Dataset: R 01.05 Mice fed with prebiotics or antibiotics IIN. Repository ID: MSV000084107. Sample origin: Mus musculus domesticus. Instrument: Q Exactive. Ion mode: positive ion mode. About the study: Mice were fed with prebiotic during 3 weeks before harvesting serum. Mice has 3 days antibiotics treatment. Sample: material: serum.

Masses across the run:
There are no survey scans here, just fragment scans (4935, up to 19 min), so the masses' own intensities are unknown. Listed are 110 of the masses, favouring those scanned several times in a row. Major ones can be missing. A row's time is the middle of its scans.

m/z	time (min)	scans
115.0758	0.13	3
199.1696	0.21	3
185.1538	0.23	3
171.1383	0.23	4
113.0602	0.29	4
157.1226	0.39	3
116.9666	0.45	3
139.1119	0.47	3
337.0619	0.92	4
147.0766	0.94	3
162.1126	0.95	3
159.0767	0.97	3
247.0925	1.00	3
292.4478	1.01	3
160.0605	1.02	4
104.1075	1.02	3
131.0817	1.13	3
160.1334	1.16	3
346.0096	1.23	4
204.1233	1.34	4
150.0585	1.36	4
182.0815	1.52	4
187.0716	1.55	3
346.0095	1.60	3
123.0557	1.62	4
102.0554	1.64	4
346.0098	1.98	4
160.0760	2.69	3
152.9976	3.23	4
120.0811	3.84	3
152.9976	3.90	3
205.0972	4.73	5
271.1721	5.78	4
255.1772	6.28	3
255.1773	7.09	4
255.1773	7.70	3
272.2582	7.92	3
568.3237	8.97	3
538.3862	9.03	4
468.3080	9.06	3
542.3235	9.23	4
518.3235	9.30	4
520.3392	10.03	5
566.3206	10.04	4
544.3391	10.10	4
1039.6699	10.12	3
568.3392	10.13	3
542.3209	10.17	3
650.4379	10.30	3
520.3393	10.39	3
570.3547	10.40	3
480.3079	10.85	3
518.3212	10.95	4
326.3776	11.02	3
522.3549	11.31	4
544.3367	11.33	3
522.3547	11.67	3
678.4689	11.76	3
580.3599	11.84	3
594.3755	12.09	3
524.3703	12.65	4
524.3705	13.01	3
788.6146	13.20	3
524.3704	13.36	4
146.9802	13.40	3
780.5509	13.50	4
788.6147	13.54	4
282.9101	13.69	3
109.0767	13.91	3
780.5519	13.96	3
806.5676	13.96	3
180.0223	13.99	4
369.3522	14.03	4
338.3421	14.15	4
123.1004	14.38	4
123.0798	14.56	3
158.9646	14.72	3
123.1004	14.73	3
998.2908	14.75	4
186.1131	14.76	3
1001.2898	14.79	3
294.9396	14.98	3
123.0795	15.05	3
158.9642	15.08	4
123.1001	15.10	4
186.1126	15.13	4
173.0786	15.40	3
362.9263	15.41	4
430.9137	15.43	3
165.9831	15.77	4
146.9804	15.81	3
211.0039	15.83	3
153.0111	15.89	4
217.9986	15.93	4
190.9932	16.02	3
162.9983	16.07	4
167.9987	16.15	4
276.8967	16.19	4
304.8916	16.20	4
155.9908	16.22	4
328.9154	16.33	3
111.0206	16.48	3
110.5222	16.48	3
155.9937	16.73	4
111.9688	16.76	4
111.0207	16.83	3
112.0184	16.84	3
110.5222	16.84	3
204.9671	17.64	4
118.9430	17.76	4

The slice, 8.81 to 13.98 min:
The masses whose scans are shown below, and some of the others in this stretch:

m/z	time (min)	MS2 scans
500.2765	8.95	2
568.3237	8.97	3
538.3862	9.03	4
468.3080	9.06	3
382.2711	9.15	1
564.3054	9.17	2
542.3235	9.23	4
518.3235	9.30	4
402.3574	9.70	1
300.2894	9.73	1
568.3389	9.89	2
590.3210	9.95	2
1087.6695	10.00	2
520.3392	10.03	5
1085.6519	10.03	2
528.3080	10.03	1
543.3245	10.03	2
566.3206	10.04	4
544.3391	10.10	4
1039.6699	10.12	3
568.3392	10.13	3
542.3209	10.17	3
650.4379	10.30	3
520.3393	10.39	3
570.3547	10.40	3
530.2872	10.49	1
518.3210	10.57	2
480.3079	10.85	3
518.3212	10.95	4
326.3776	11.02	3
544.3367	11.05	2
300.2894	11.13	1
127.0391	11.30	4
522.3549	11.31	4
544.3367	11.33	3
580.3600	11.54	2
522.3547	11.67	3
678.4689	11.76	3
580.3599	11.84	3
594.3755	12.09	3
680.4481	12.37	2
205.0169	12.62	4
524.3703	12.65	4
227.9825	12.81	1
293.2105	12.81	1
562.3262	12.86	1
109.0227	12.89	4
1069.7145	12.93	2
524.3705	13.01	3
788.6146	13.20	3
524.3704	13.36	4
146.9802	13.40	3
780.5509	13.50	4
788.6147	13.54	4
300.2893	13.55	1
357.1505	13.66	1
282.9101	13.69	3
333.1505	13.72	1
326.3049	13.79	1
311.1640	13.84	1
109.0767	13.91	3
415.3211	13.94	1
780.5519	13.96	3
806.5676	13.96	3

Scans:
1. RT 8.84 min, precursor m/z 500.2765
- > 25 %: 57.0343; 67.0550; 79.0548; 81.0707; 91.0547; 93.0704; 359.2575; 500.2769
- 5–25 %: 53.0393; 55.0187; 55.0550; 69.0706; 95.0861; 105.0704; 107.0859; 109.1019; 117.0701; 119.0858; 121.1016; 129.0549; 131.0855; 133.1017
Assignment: Level 3: LPE 20:5 | C25H42NO7P | [M+H]+. Double-bond position and branching are not determined.

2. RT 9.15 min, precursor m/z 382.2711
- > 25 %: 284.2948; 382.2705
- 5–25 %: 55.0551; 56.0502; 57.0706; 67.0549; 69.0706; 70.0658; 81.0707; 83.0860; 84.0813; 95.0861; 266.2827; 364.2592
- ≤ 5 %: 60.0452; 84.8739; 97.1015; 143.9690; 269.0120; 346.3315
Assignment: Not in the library, but it fragments like SPBP 17:0;O2 offset by +14.0157 = +CH2. (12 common, 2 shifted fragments) That gives C18H40NO5P ([M+H]+). The formula is firmer than the structure.

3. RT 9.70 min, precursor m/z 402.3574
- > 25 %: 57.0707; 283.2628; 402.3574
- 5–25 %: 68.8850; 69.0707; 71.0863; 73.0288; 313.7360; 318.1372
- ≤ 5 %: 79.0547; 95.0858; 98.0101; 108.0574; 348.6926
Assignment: Ion formula C23H48NO4+; adduct and structure open. Estimated probability 0.99.

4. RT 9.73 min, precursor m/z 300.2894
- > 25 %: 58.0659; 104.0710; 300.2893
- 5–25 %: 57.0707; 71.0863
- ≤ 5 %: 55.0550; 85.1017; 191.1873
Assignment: Ion formula C18H38NO2+; adduct and structure open. Estimated probability 1.00.
Ranked candidates: laurcetium, CCCCCCCCCCCC[N+](C)(C)CC(=O)OCC as [M]+ (0.06); carboxymethyl-dimethyl-tetradecylazanium, CCCCCCCCCCCCCC[N+](C)(C)CC(=O)O as [M+H]+ (0.04); none of these (0.90)

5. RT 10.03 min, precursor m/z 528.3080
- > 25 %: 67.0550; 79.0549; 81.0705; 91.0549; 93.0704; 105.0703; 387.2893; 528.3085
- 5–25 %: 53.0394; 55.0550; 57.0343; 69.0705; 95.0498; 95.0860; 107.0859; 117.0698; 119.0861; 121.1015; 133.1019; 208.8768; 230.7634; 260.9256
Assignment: Assigned ions: 387.2893 C25H39O3+, 67.0550 C5H7+. Lipid: LPE 22:5 (C27H46NO7P, [M+H]+). The chain is known only by its carbons and double bonds.

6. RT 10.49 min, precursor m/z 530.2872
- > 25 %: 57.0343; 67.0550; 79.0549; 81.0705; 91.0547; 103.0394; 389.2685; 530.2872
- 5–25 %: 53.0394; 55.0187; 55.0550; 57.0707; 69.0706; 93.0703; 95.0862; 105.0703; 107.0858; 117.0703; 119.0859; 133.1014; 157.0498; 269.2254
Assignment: Ion formula C26H45NO8P+; adduct and structure open. Estimated probability 0.92. Class: Glycerophospholipids.

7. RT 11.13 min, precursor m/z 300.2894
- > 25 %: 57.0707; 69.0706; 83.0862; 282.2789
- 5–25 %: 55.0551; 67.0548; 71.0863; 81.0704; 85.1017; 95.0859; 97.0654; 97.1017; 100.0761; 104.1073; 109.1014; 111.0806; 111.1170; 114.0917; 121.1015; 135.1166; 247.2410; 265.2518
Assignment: Fragments: 282.2789 C18H36NO+, 83.0862 C6H11+, 69.0706 C5H9+, 57.0707 C4H9+. Ion formula C18H38NO2+; adduct and structure open. Estimated probability 1.00. Class: Fatty Acyls.

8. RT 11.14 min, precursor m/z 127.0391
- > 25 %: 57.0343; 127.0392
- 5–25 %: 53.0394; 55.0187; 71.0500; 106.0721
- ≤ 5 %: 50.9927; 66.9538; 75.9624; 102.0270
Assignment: Neutral losses: C2H2O3 to 53.0394. Best ion formula, uncertain: C6H7O3+. Estimated probability 0.58.

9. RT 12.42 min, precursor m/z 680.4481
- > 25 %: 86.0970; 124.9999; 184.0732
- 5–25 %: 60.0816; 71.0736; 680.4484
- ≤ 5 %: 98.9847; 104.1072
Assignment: Peaks explained: 184.0732 C5H15NO4P+, 124.9999 C2H6O4P+, 104.1072 C5H14NO+, 86.0970 C5H12N+, 60.0816 C3H10N+. Ion formula C34H67NO10P+; adduct and structure open. Estimated probability 0.99.

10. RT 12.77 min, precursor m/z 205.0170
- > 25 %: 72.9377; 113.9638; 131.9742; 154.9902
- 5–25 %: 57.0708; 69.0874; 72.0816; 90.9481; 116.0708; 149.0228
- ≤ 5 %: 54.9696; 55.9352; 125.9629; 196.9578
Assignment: Reads as inorganic or metal-containing ion. Estimated probability 0.80.

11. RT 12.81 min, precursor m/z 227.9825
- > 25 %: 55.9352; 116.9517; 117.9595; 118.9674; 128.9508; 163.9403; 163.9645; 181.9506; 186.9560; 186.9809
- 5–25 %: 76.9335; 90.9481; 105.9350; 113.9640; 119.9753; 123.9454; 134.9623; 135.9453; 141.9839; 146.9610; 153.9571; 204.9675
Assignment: Reads as inorganic or metal-containing ion. Estimated probability 0.80.

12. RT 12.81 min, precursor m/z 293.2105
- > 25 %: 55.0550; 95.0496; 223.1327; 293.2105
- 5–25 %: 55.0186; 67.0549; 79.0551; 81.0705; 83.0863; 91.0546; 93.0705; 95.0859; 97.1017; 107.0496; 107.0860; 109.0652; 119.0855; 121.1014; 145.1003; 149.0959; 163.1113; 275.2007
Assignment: Ion formula C18H29O3+; adduct and structure open. Estimated probability 1.00.

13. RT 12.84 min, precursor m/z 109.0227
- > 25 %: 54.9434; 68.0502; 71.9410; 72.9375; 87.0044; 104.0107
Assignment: Reads as inorganic or metal-containing ion. A better scan would help confirm this. Estimated probability 0.78.

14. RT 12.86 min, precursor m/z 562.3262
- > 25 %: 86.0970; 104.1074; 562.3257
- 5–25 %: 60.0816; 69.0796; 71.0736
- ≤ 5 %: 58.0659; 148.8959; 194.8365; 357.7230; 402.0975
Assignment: Probably LPC 18:0, C26H54NO7P, as [M+K]+. This ion alone may not settle the call. Estimated probability 0.71.

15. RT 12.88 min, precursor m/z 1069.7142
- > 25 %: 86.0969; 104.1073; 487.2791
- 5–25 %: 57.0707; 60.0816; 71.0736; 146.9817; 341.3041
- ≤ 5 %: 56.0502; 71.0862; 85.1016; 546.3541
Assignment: Appears at about the same time as scan 14, and together they fit one molecule, C26H54NO7P, as [M+K]+ there and [2M+Na]+ here. The ion is then C52H108N2NaO14P2+.

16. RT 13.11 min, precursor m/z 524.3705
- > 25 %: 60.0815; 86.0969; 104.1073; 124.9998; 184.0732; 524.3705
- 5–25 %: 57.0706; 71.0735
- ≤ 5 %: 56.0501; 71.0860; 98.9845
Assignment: Fragment formulas: 184.0732 C5H15NO4P+, 104.1073 C5H14NO+, 86.0969 C5H12N+. Fragments are those of a lysophosphatidylcholine. Mass fits LPC 18:0, C26H54NO7P, as [M+H]+. The spectrum gives chain length, not branching or attachment site.

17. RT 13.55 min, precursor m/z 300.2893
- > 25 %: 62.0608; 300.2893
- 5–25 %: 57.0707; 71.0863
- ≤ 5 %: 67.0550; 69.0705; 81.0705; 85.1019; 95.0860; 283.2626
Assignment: Assigned ions: 71.0863 C5H11+, 62.0608 C2H8NO+, 57.0707 C4H9+. Level 2: Palmitoylethanolamide | C18H37NO2 | [M+H]+ | CCCCCCCCCCCCCCCC(=O)NCCO Shorthand NAE 16:0. Chain isomers are possible.

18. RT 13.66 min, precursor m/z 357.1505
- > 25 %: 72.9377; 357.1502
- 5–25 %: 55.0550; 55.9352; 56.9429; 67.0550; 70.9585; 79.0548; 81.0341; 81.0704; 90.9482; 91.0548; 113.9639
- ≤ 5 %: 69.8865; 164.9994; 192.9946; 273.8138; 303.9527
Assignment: Not annotated.

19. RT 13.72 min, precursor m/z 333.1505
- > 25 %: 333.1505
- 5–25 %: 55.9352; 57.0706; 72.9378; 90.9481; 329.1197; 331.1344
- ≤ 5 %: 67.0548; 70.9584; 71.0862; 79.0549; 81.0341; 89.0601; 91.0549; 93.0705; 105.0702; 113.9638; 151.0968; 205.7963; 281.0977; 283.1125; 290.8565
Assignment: No annotation.

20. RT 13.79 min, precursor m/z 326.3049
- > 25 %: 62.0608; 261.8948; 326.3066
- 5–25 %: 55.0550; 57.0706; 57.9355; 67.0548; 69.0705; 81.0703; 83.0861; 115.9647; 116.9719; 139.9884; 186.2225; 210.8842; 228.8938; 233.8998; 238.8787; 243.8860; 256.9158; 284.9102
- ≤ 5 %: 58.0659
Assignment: Level 3: NAE 18:1 | C20H39NO2 | [M+H]+.

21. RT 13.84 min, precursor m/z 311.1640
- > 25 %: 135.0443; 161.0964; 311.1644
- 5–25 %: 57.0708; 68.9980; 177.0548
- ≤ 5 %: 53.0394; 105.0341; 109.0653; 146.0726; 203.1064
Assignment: [M+H]+ of Avobenzone (C20H22O3); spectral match. COc1ccc(C(=O)CC(=O)c2ccc(C(C)(C)C)cc2)cc1 Regioisomers cannot be ruled out by MS2.

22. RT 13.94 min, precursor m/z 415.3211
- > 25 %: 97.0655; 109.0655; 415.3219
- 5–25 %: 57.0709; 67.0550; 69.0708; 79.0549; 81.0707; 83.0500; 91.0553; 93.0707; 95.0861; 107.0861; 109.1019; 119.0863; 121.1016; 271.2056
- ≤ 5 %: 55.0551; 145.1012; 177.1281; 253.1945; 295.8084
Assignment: Ion formula C27H43O3+; adduct and structure open. Estimated probability 1.00.

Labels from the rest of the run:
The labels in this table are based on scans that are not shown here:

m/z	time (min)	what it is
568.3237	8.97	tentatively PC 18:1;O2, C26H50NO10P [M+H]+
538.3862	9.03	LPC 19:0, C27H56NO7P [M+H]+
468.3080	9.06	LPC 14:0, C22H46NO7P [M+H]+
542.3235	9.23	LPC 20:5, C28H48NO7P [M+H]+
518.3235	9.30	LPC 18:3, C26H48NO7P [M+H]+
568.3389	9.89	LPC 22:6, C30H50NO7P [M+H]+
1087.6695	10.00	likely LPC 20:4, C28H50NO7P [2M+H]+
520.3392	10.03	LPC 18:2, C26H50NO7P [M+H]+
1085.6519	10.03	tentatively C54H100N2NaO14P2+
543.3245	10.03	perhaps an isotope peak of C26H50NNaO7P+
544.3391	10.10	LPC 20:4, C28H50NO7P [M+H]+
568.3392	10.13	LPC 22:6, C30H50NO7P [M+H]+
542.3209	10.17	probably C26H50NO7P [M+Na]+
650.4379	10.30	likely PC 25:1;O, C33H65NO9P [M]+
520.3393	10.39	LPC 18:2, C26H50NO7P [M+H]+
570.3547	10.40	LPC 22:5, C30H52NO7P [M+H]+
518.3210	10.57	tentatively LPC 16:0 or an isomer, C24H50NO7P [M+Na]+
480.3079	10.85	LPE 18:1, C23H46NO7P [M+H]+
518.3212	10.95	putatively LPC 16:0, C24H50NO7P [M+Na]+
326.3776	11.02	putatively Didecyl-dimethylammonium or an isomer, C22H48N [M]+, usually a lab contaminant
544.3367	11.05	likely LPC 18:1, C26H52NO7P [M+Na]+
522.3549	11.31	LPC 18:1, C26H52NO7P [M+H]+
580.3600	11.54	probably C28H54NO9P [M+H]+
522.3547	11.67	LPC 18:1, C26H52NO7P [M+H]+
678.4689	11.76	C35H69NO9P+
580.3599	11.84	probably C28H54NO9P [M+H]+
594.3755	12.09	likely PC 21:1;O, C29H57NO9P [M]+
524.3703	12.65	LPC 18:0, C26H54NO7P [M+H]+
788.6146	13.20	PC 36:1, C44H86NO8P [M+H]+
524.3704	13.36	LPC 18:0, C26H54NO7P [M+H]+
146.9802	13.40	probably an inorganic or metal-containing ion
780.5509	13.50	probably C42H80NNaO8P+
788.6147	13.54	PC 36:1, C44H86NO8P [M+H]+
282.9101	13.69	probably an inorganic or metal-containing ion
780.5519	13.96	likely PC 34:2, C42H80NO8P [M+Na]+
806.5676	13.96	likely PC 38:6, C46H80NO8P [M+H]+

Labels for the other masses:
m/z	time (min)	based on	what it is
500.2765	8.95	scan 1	LPE 20:5, C25H42NO7P [M+H]+
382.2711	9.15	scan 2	probably C18H40NO5P [M+H]+
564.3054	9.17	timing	probably [M+Na]+ of the molecule that gives 542.3235 (LPC 20:5)
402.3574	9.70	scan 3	C23H48NO4+
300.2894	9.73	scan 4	C18H38NO2+
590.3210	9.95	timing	probably [M+Na]+ of the molecule that gives 568.3389 (LPC 22:6)
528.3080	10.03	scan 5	LPE 22:5, C27H46NO7P [M+H]+
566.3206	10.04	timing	probably [M+Na]+ of the molecule that gives 544.3391 (LPC 20:4)
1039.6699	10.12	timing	probably [2M+H]+ of the molecule that gives 542.3209 (C26H50NO7P)
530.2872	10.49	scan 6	C26H45NO8P+
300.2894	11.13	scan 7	C18H38NO2+
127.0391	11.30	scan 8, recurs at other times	tentatively C6H7O3+ (perhaps background, or a peak's tail)
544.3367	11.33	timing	probably [M+Na]+ of the molecule that gives 522.3549 (LPC 18:1)
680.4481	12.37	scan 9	C34H67NO10P+
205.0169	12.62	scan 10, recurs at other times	probably an inorganic or metal-containing ion (perhaps background, or a peak's tail)
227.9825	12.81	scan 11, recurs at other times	probably an inorganic or metal-containing ion (perhaps background, or a peak's tail)
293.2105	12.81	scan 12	C18H29O3+
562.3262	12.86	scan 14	likely LPC 18:0, C26H54NO7P [M+K]+
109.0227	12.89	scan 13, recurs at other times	probably an inorganic or metal-containing ion (perhaps background, or a peak's tail)
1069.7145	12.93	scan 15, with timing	probably [2M+Na]+ of the molecule that gives 524.3705 (LPC 18:0)
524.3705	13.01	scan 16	LPC 18:0, C26H54NO7P [M+H]+
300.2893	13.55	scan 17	putatively Palmitoylethanolamide or an isomer, C18H37NO2 [M+H]+
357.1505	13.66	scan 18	not assigned
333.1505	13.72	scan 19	not assigned
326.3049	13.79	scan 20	NAE 18:1, C20H39NO2 [M+H]+
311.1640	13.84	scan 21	putatively Avobenzone, C20H22O3 [M+H]+
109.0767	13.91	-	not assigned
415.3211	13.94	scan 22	C27H43O3+

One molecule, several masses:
- At 9.23 min, 2 masses probably come from one molecule, LPC 20:5 (C28H48NO7P): 542.3235 [M+H]+ and 564.3054 [M+Na]+.
- At 9.89 min, 2 masses probably come from one molecule, LPC 22:6 (C30H50NO7P): 568.3389 [M+H]+ and 590.3210 [M+Na]+.
- At 10.10 min, 2 masses probably come from one molecule, LPC 20:4 (C28H50NO7P): 544.3391 [M+H]+ and 566.3206 [M+Na]+.
- At 10.17 min, 2 masses probably come from one molecule, C26H50NO7P: 542.3209 [M+Na]+ and 1039.6699 [2M+H]+.
- At 11.31 min, 2 masses probably come from one molecule, LPC 18:1 (C26H52NO7P): 522.3549 [M+H]+ and 544.3367 [M+Na]+.
- At 13.01 min, 2 masses probably come from one molecule, LPC 18:0 (C26H54NO7P): 524.3705 [M+H]+ and 1069.7145 [2M+Na]+.